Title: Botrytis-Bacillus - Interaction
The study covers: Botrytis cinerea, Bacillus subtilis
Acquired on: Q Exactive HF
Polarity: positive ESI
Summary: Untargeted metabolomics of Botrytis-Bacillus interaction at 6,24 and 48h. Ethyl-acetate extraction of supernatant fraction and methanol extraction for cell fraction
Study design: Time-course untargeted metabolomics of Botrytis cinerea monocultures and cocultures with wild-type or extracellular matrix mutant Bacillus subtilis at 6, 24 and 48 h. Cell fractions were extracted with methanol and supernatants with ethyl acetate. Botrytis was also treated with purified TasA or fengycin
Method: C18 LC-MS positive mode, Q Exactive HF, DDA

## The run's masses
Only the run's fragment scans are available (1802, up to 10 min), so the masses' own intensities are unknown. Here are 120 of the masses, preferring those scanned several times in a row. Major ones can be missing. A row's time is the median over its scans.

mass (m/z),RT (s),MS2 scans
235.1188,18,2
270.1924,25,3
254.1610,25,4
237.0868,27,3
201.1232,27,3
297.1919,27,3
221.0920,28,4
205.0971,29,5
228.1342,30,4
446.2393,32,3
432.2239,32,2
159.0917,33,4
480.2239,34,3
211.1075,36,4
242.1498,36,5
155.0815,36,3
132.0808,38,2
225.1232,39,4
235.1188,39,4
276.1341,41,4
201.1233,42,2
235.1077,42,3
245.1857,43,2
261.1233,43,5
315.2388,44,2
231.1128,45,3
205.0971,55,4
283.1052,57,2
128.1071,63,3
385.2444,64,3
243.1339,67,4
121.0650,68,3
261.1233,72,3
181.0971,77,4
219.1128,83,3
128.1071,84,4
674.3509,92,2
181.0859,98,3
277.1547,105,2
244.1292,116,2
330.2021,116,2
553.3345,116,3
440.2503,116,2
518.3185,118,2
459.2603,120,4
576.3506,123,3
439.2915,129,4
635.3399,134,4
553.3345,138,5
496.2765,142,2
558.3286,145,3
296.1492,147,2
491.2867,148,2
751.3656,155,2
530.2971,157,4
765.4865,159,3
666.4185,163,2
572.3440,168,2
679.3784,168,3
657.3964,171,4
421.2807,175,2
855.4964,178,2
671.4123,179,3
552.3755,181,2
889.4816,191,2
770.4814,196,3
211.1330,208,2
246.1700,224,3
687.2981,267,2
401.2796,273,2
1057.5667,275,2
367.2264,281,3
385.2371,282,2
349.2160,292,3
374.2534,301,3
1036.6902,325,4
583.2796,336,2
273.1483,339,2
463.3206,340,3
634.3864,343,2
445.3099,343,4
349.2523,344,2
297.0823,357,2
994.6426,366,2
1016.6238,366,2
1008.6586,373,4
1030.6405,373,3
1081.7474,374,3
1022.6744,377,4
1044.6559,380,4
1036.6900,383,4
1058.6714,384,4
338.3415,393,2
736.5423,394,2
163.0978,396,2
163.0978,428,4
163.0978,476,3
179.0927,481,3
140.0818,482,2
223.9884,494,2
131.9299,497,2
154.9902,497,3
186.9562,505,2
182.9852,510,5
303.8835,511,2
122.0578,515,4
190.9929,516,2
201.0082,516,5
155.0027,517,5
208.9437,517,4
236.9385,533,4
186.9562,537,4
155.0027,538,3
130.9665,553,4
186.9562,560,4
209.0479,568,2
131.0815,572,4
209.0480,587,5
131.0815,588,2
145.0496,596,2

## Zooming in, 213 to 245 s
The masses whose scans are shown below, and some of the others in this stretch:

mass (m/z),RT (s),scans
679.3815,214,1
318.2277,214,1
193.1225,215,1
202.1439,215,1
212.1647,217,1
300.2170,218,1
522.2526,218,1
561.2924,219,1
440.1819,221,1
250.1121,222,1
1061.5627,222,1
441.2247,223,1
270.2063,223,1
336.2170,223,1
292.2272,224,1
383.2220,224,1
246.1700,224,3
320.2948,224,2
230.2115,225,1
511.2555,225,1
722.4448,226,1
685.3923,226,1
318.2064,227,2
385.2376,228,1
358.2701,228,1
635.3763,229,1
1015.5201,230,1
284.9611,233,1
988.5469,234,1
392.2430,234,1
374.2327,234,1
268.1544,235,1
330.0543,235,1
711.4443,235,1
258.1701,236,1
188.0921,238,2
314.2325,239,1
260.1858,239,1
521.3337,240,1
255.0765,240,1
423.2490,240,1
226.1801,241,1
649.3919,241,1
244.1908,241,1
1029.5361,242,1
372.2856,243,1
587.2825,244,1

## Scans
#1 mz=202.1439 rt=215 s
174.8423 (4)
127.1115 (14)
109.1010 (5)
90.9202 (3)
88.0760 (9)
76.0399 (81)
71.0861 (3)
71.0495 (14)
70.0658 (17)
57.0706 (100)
Likely Capryloylglycine, CCCCCCCC(=O)NCC(=O)O (C10H19NO3, [M+H]+). Class: Carboxylic acids and derivatives.
Peak assignments:
- 57.0706 = C4H9+ (piece *CCCC)
- 70.0658 = C4H8N+
- 71.0495 = C4H7O+
- 76.0399 = C2H6NO2+
- 88.0760 = C4H10NO+
- 109.1010 = C8H13+ (C2H7NO3 lost)
- 127.1115 = C8H15O+ (piece *C(=O)CCCCCCC)
Chance of each structure for C10H19NO3 [M+H]+:
- Capryloylglycine, CCCCCCCC(=O)NCC(=O)O, p=73%
- not listed, p=27%

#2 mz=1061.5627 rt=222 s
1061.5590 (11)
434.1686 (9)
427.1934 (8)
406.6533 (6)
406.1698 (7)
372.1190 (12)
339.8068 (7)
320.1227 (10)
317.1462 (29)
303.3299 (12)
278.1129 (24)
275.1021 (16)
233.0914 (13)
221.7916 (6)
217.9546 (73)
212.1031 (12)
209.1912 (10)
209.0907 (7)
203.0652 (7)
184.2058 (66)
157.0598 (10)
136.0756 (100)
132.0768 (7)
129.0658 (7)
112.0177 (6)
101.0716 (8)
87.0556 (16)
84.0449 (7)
Tentative composition C48H77N12O15+.
Peak assignments:
- 84.0449 = C4H6NO+
- 87.0556 = C3H7N2O+
- 101.0716 = C4H9N2O+
- 129.0658 = C5H9N2O2+
- 132.0768 = C4H10N3O2+
- 136.0756 = C8H10NO+
- 184.2058 = C12H26N+
- 209.1912 = C14H25O+
- 212.1031 = C9H14N3O3+
- 233.0914 = C10H11N5O2+•
- 275.1021 = C14H15N2O4+
- 278.1129 = C11H14N6O3+•
- 317.1462 = C12H21N4O6+
- 320.1227 = C11H14N9O3+
- 372.1190 = C18H18N3O6+
- 1061.5590 = C48H77N12O15+ precursor

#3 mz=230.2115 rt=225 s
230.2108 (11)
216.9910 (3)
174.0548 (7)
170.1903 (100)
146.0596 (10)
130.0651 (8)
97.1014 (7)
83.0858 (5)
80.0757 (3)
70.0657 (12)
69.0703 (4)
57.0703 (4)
Likely formula C13H27NO2 ([M+H]+, ion C13H28NO2+). Class: Carboxylic acids and derivatives.
Peak assignments:
- 69.0703 = C5H9+
- 70.0657 = C4H8N+
- 83.0858 = C6H11+
- 97.1014 = C7H13+
- 170.1903 = C11H24N+ (C2H4O2 lost)
- 230.2108 = C13H28NO2+ precursor

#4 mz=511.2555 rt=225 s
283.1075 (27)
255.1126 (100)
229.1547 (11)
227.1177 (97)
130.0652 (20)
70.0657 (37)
Likely formula C27H34N4O6 ([M+H]+, ion C27H35N4O6+).
Peak assignments:
- 70.0657 = C4H8N+
- 130.0652 = C9H8N+
- 227.1177 = C14H15N2O+
- 229.1547 = C11H21N2O3+
- 255.1126 = C15H15N2O2+
- 283.1075 = C16H15N2O3+

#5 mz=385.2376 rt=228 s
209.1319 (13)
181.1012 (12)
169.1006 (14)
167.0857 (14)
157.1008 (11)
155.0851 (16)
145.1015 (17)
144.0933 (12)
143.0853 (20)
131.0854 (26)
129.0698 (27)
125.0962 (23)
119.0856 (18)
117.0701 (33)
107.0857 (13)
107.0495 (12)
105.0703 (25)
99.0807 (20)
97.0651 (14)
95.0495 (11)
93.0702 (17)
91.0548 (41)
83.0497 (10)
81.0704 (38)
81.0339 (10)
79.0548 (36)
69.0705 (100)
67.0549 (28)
Level 3: related to the [M+H]+ ion of Drospirenone, CC12CCC(=O)C=C1C1CC1C1C2CCC2(C)C1C1CC1C21CCC(=O)O1, with +H2O (+18.0106 Da). That gives C24H33O4+. The link is tentative.
Peak assignments:
- 67.0549 = C5H7+
- 69.0705 = C5H9+
- 79.0548 = C6H7+
- 81.0704 = C6H9+
- 83.0497 = C5H7O+
- 91.0548 = C7H7+
- 93.0702 = C7H9+
- 95.0495 = C6H7O+
- 97.0651 = C6H9O+
- 99.0807 = C6H11O+
- 105.0703 = C8H9+
- 107.0495 = C7H7O+
- 107.0857 = C8H11+
- 117.0701 = C9H9+
- 119.0856 = C9H11+
- 125.0962 = C8H13O+
- 129.0698 = C10H9+
- 131.0854 = C10H11+
- 143.0853 = C11H11+
- 145.1015 = C11H13+
- 155.0851 = C12H11+
- 157.1008 = C12H13+
- 167.0857 = C13H11+
- 169.1006 = C13H13+
- 181.1012 = C14H13+

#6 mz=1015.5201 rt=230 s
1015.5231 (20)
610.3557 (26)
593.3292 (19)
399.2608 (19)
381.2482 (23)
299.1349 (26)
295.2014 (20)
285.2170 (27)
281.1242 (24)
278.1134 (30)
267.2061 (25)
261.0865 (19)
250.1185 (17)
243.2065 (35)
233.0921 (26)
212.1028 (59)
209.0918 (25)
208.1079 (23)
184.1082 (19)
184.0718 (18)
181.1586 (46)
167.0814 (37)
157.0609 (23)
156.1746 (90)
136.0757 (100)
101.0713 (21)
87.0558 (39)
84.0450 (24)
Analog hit: Iturin A6 | CC(C)CCCCCCCCCCC1CC(=O)NC(CC(=N)O)C(=O)NC(Cc2ccc(O)cc2)C(=O)NC(CC(=N)O)C(=O)NC(CCC(=N)O)C(=O)N2CCCC2C(=O)NC(CC(=N)O)C(=O)NC(CO)C(=O)N1 | [M+H]+ | delta -56.0626 | -C4H8. Likely C46H70N12O14, observed as [M+H]+. Reads as C4H8 fewer (shorter chain). Treat the relationship as a lead only.
Peak assignments:
- 84.0450 = C4H6NO+
- 87.0558 = C3H7N2O+
- 101.0713 = C4H9N2O+
- 136.0757 = C8H10NO+
- 156.1746 = C10H22N+
- 157.0609 = C6H9N2O3+
- 167.0814 = C8H11N2O2+
- 184.0718 = C7H10N3O3+
- 184.1082 = C8H14N3O2+
- 208.1079 = C10H14N3O2+
- 209.0918 = C10H13N2O3+
- 212.1028 = C9H14N3O3+
- 233.0921 = C12H13N2O3+
- 243.2065 = C13H27N2O2+
- 250.1185 = C12H16N3O3+
- 261.0865 = C13H13N2O4+
- 267.2061 = C13H25N5O+•
- 278.1134 = C13H16N3O4+
- 285.2170 = C15H29N2O3+
- 295.2014 = C16H27N2O3+
- 1015.5231 = C46H71N12O14+ precursor

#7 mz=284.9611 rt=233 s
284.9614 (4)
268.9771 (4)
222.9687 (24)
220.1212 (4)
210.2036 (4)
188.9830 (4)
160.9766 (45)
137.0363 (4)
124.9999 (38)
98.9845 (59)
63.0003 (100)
Tris(2-chloroethyl) phosphate, C6H12Cl3O4P, [M+H]+, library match (level 2). SMILES O=P(OCCCl)(OCCCl)OCCCl. Compound class: Organic acids and derivatives > Organic phosphoric acids and derivatives.

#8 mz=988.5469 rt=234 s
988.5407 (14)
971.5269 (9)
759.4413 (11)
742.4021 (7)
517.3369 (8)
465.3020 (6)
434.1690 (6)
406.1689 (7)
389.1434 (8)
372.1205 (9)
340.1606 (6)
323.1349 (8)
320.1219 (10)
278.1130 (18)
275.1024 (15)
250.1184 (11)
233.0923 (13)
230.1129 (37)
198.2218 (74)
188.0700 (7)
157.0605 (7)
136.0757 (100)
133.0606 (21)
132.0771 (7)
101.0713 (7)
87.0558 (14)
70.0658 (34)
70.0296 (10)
Low-mass fragments fit 136.0757 C8H10NO+, 101.0713 C4H9N2O+, 87.0558 C3H7N2O+, 70.0658 C4H8N+. Commonly read as 136.0757 (tyrosine immonium), 70.0658 (proline immonium), though other structures fit. No formula scored well. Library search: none.

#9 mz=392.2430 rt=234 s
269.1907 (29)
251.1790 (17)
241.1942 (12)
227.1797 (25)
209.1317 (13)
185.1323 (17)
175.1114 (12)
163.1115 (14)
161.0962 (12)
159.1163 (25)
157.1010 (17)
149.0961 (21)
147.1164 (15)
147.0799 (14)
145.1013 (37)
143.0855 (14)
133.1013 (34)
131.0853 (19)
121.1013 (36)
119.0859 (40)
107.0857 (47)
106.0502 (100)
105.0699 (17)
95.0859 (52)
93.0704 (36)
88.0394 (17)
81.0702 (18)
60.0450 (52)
Composition C22H34NO5+; not identified further.
Peak assignments:
- 60.0450 = C2H6NO+
- 81.0702 = C6H9+
- 88.0394 = C3H6NO2+
- 93.0704 = C7H9+
- 95.0859 = C7H11+
- 105.0699 = C8H9+
- 106.0502 = C3H8NO3+
- 107.0857 = C8H11+
- 119.0859 = C9H11+
- 121.1013 = C9H13+
- 131.0853 = C10H11+
- 133.1013 = C10H13+
- 143.0855 = C11H11+
- 145.1013 = C11H13+
- 147.0799 = C10H11O+
- 147.1164 = C11H15+
- 149.0961 = C10H13O+
- 157.1010 = C12H13+
- 159.1163 = C12H15+
- 161.0962 = C11H13O+
- 163.1115 = C11H15O+
- 175.1114 = C12H15O+
- 185.1323 = C14H17+
- 227.1797 = C17H23+
- 251.1790 = C19H23+
- 269.1907 = C19H25O+

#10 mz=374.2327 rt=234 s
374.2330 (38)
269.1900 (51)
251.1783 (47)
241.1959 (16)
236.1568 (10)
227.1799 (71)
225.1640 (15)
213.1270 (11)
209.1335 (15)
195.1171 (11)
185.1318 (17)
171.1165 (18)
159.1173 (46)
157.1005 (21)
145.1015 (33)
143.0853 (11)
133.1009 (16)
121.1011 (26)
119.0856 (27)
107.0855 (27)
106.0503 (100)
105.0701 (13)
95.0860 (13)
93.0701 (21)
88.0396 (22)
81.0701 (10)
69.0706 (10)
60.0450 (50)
Composition C22H32NO4+; not identified further.
Peak assignments:
- 60.0450 = C2H6NO+
- 69.0706 = C5H9+
- 81.0701 = C6H9+
- 88.0396 = C3H6NO2+
- 93.0701 = C7H9+
- 95.0860 = C7H11+
- 105.0701 = C8H9+
- 106.0503 = C3H8NO3+
- 107.0855 = C8H11+
- 119.0856 = C9H11+
- 121.1011 = C9H13+
- 133.1009 = C10H13+
- 143.0853 = C11H11+
- 145.1015 = C11H13+
- 157.1005 = C12H13+
- 159.1173 = C12H15+
- 171.1165 = C13H15+
- 185.1318 = C14H17+
- 195.1171 = C15H15+
- 209.1335 = C16H17+
- 213.1270 = C15H17O+
- 225.1640 = C17H21+
- 227.1799 = C17H23+
- 236.1568 = C18H20+•
- 241.1959 = C18H25+
- 269.1900 = C19H25O+
- 374.2330 = C22H32NO4+ precursor

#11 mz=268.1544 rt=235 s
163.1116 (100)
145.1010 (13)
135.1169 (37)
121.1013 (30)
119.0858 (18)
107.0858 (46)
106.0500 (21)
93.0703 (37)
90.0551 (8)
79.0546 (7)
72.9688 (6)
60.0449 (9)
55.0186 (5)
Composition C14H22NO4+; not identified further.
Peak assignments:
- 55.0186 = C3H3O+
- 60.0449 = C2H6NO+
- 79.0546 = C6H7+
- 90.0551 = C3H8NO2+
- 93.0703 = C7H9+
- 106.0500 = C3H8NO3+
- 107.0858 = C8H11+
- 119.0858 = C9H11+
- 121.1013 = C9H13+
- 135.1169 = C10H15+
- 145.1010 = C11H13+
- 163.1116 = C11H15O+

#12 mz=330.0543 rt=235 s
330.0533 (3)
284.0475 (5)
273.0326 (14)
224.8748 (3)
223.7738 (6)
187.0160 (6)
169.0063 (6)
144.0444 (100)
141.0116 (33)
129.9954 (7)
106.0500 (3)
Likely Indolokine A3, O=C(O)CNC(=O)c1csc(C(=O)c2c[nH]c3ccccc23)n1 (C15H11N3O4S, [M+H]+). Class: Carboxylic acids and derivatives.
Peak assignments:
- 129.9954 = C4H4NO2S+
- 141.0116 = C5H5N2OS+
- 144.0444 = C9H6NO+ (piece *C(=O)c1c[nH]c2ccccc12)
- 169.0063 = C6H5N2O2S+
- 273.0326 = C13H9N2O3S+ (C2H3NO lost)
- 330.0533 = C15H12N3O4S+ precursor
Chance of each structure for C15H11N3O4S [M+H]+:
- Indolokine A3, O=C(O)CNC(=O)c1csc(C(=O)c2c[nH]c3ccccc23)n1, p=78%
- not listed, p=22%

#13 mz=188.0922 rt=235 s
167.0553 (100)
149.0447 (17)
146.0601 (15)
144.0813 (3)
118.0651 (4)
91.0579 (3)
Reads as siloxane background ion.

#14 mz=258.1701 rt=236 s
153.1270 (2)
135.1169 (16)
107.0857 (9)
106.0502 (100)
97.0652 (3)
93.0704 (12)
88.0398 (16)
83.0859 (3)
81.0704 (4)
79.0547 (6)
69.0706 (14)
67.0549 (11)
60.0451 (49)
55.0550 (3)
Composition C13H24NO4+; not identified further.
Peak assignments:
- 60.0451 = C2H6NO+
- 67.0549 = C5H7+
- 69.0706 = C5H9+
- 79.0547 = C6H7+
- 88.0398 = C3H6NO2+
- 93.0704 = C7H9+
- 106.0502 = C3H8NO3+
- 107.0857 = C8H11+
- 135.1169 = C10H15+

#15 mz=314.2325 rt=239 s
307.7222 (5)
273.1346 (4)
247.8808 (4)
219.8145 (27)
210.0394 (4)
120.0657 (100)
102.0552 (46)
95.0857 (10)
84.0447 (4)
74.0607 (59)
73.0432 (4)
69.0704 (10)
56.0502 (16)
Composition C17H32NO4+; not identified further. Class: Carboxylic acids and derivatives.
Peak assignments:
- 56.0502 = C3H6N+
- 69.0704 = C5H9+
- 74.0607 = C3H8NO+
- 84.0447 = C4H6NO+
- 95.0857 = C7H11+
- 102.0552 = C4H8NO2+
- 120.0657 = C4H10NO3+

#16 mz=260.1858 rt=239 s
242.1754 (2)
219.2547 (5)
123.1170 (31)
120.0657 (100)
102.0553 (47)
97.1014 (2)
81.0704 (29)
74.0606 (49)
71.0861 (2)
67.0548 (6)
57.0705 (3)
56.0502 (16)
Composition C13H26NO4+; not identified further. Class: Carboxylic acids and derivatives.
Peak assignments:
- 56.0502 = C3H6N+
- 67.0548 = C5H7+
- 74.0606 = C3H8NO+
- 81.0704 = C6H9+
- 102.0553 = C4H8NO2+
- 120.0657 = C4H10NO3+
- 123.1170 = C9H15+

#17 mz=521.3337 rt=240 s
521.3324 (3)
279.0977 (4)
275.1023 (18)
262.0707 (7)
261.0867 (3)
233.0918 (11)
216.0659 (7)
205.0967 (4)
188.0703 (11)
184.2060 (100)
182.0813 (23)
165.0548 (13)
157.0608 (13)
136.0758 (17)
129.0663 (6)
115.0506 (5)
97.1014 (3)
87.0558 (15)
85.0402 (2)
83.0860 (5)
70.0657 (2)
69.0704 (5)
Low-mass fragments fit 157.0608 C6H9N2O3+, 136.0758 C8H10NO+, 129.0663 C5H9N2O2+, 115.0506 C4H7N2O2+, 87.0558 C3H7N2O+, 69.0704 C5H9+. Commonly read as 136.0758 (tyrosine immonium), though other structures fit. Candidate ion formulas, none certain: C27H45N4O6+ 0.13. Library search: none.

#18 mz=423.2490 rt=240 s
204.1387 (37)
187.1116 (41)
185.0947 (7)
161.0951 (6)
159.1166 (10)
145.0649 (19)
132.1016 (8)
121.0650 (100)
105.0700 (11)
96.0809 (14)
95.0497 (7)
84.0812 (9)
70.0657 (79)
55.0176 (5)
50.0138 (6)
Candidate ion formulas, none certain: C22H35N2O6+ 0.81. If right, neutral C22H34N2O6, [M+H]+. Assuming C22H35N2O6+: assigned product ions: 204.1387 C13H18NO+, 187.1116 C13H15O+, 159.1166 C12H15+, 145.0649 C10H9O+, 132.1016 C6H14NO2+, 121.0650 C8H9O+, 105.0700 C8H9+, 96.0809 C6H10N+, 95.0497 C6H7O+, 84.0812 C5H10N+, 70.0657 C4H8N+, 55.0176 C3H3O+. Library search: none.

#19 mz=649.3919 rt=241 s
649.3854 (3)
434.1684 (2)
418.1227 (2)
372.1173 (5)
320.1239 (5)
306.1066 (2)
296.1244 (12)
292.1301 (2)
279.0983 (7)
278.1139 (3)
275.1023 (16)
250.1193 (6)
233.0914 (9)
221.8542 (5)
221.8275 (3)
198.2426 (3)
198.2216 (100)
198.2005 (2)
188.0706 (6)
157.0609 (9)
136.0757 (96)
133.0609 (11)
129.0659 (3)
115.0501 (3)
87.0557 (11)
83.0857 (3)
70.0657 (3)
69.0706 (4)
Low-mass fragments fit 157.0609 C6H9N2O3+, 136.0757 C8H10NO+, 87.0557 C3H7N2O+. Commonly read as 136.0757 (tyrosine immonium), though other structures fit. Candidate ion formulas, none certain: C32H53N6O8+ 0.14. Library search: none.

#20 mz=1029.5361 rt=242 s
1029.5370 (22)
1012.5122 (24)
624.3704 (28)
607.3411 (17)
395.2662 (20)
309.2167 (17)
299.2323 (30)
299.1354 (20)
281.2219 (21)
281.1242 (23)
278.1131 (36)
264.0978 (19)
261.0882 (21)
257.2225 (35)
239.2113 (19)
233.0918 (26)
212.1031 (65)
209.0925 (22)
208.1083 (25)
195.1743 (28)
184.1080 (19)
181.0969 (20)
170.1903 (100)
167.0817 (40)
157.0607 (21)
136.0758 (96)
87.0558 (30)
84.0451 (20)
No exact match. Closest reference: Iturin A6, CC(C)CCCCCCCCCCC1CC(=O)NC(CC(=N)O)C(=O)NC(Cc2ccc(O)cc2)C(=O)NC(CC(=N)O)C(=O)NC(CCC(=N)O)C(=O)N2CCCC2C(=O)NC(CC(=N)O)C(=O)NC(CO)C(=O)N1 ([M+H]+ 1071.5833), shifted by -42.0470 (-C3H6). Ion C47H73N12O14+, neutral C47H72N12O14. Reads as C3H6 fewer (shorter chain). Treat the relationship as a lead only.
Peak assignments:
- 84.0451 = C4H6NO+
- 87.0558 = C3H7N2O+
- 136.0758 = C8H10NO+
- 157.0607 = C6H9N2O3+
- 167.0817 = C8H11N2O2+
- 170.1903 = C11H24N+
- 181.0969 = C9H13N2O2+
- 184.1080 = C8H14N3O2+
- 208.1083 = C10H14N3O2+
- 209.0925 = C10H13N2O3+
- 212.1031 = C9H14N3O3+
- 233.0918 = C12H13N2O3+
- 239.2113 = C14H27N2O+
- 257.2225 = C14H29N2O2+
- 264.0978 = C12H14N3O4+
- 278.1131 = C13H16N3O4+
- 281.2219 = C16H29N2O2+
- 299.1354 = C12H19N4O5+
- 1012.5122 = C47H70N11O14+ (NH3 lost)
- 1029.5370 = C47H73N12O14+ precursor

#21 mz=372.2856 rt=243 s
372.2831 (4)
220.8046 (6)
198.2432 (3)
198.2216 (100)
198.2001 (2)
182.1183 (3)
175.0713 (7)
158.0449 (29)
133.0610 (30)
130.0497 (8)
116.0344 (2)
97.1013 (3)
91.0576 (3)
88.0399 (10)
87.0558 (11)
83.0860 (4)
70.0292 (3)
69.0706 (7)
Candidate ion formulas, none certain: C19H38N3O4+ 0.56. If right, neutral C19H37N3O4, [M+H]+. Assuming C19H38N3O4+: assigned ions: 198.2216 C13H28N+, 175.0713 C6H11N2O4+, 158.0449 C6H8NO4+, 133.0610 C4H9N2O3+, 130.0497 C5H8NO3+, 88.0399 C3H6NO2+, 87.0558 C3H7N2O+, 83.0860 C6H11+, 69.0706 C5H9+. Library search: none.

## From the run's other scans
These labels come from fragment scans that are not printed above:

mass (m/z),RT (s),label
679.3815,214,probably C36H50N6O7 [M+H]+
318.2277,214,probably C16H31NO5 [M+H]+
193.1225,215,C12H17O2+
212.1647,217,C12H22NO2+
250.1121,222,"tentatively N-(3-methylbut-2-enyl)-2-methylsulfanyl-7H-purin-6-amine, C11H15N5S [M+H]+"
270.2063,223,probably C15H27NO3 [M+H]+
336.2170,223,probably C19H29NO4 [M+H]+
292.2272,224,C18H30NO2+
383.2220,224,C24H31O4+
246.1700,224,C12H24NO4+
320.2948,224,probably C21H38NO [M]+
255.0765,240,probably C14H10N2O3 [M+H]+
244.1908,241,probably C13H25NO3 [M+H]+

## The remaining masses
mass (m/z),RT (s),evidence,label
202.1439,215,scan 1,"likely Capryloylglycine, C10H19NO3 [M+H]+"
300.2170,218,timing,probably [M+H-H2O]+ of the molecule that gives 318.2277 (C16H31NO5)
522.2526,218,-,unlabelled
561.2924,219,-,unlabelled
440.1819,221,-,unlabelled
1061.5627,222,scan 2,tentatively C48H77N12O15+
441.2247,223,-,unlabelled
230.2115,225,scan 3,probably C13H27NO2 [M+H]+
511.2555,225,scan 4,probably C27H34N4O6 [M+H]+
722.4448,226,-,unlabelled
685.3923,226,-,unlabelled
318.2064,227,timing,probably [M+H-H2O]+ of the molecule that gives 336.2170 (C19H29NO4)
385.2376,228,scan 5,C24H33O4+
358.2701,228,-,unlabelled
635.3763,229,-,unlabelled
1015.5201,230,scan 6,probably C46H70N12O14 [M+H]+
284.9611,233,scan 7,"putatively Tris(2-chloroethyl) phosphate, C6H12Cl3O4P [M+H]+, usually a lab contaminant"
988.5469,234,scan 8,unlabelled
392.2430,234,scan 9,C22H34NO5+
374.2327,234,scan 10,C22H32NO4+
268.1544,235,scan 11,C14H22NO4+
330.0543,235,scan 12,"likely Indolokine A3, C15H11N3O4S [M+H]+"
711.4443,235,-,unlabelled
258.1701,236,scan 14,C13H24NO4+
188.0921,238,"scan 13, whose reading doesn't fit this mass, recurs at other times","unlabelled (perhaps background, or a peak's tail)"
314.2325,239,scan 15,C17H32NO4+
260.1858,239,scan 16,C13H26NO4+
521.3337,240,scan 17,unlabelled
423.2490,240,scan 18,unlabelled
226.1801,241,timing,probably [M+H-H2O]+ of the molecule that gives 244.1908 (C13H25NO3)
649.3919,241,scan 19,unlabelled
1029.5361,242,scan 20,probably C47H72N12O14 [M+H]+
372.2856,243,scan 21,unlabelled
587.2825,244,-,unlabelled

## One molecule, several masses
- At 214 s, 2 masses probably come from one molecule, C16H31NO5: 318.2277 [M+H]+ and 300.2170 [M+H-H2O]+.
- At 223 s, 2 masses probably come from one molecule, C19H29NO4: 336.2170 [M+H]+ and 318.2064 [M+H-H2O]+.
- At 241 s, 2 masses probably come from one molecule, C13H25NO3: 244.1908 [M+H]+ and 226.1801 [M+H-H2O]+.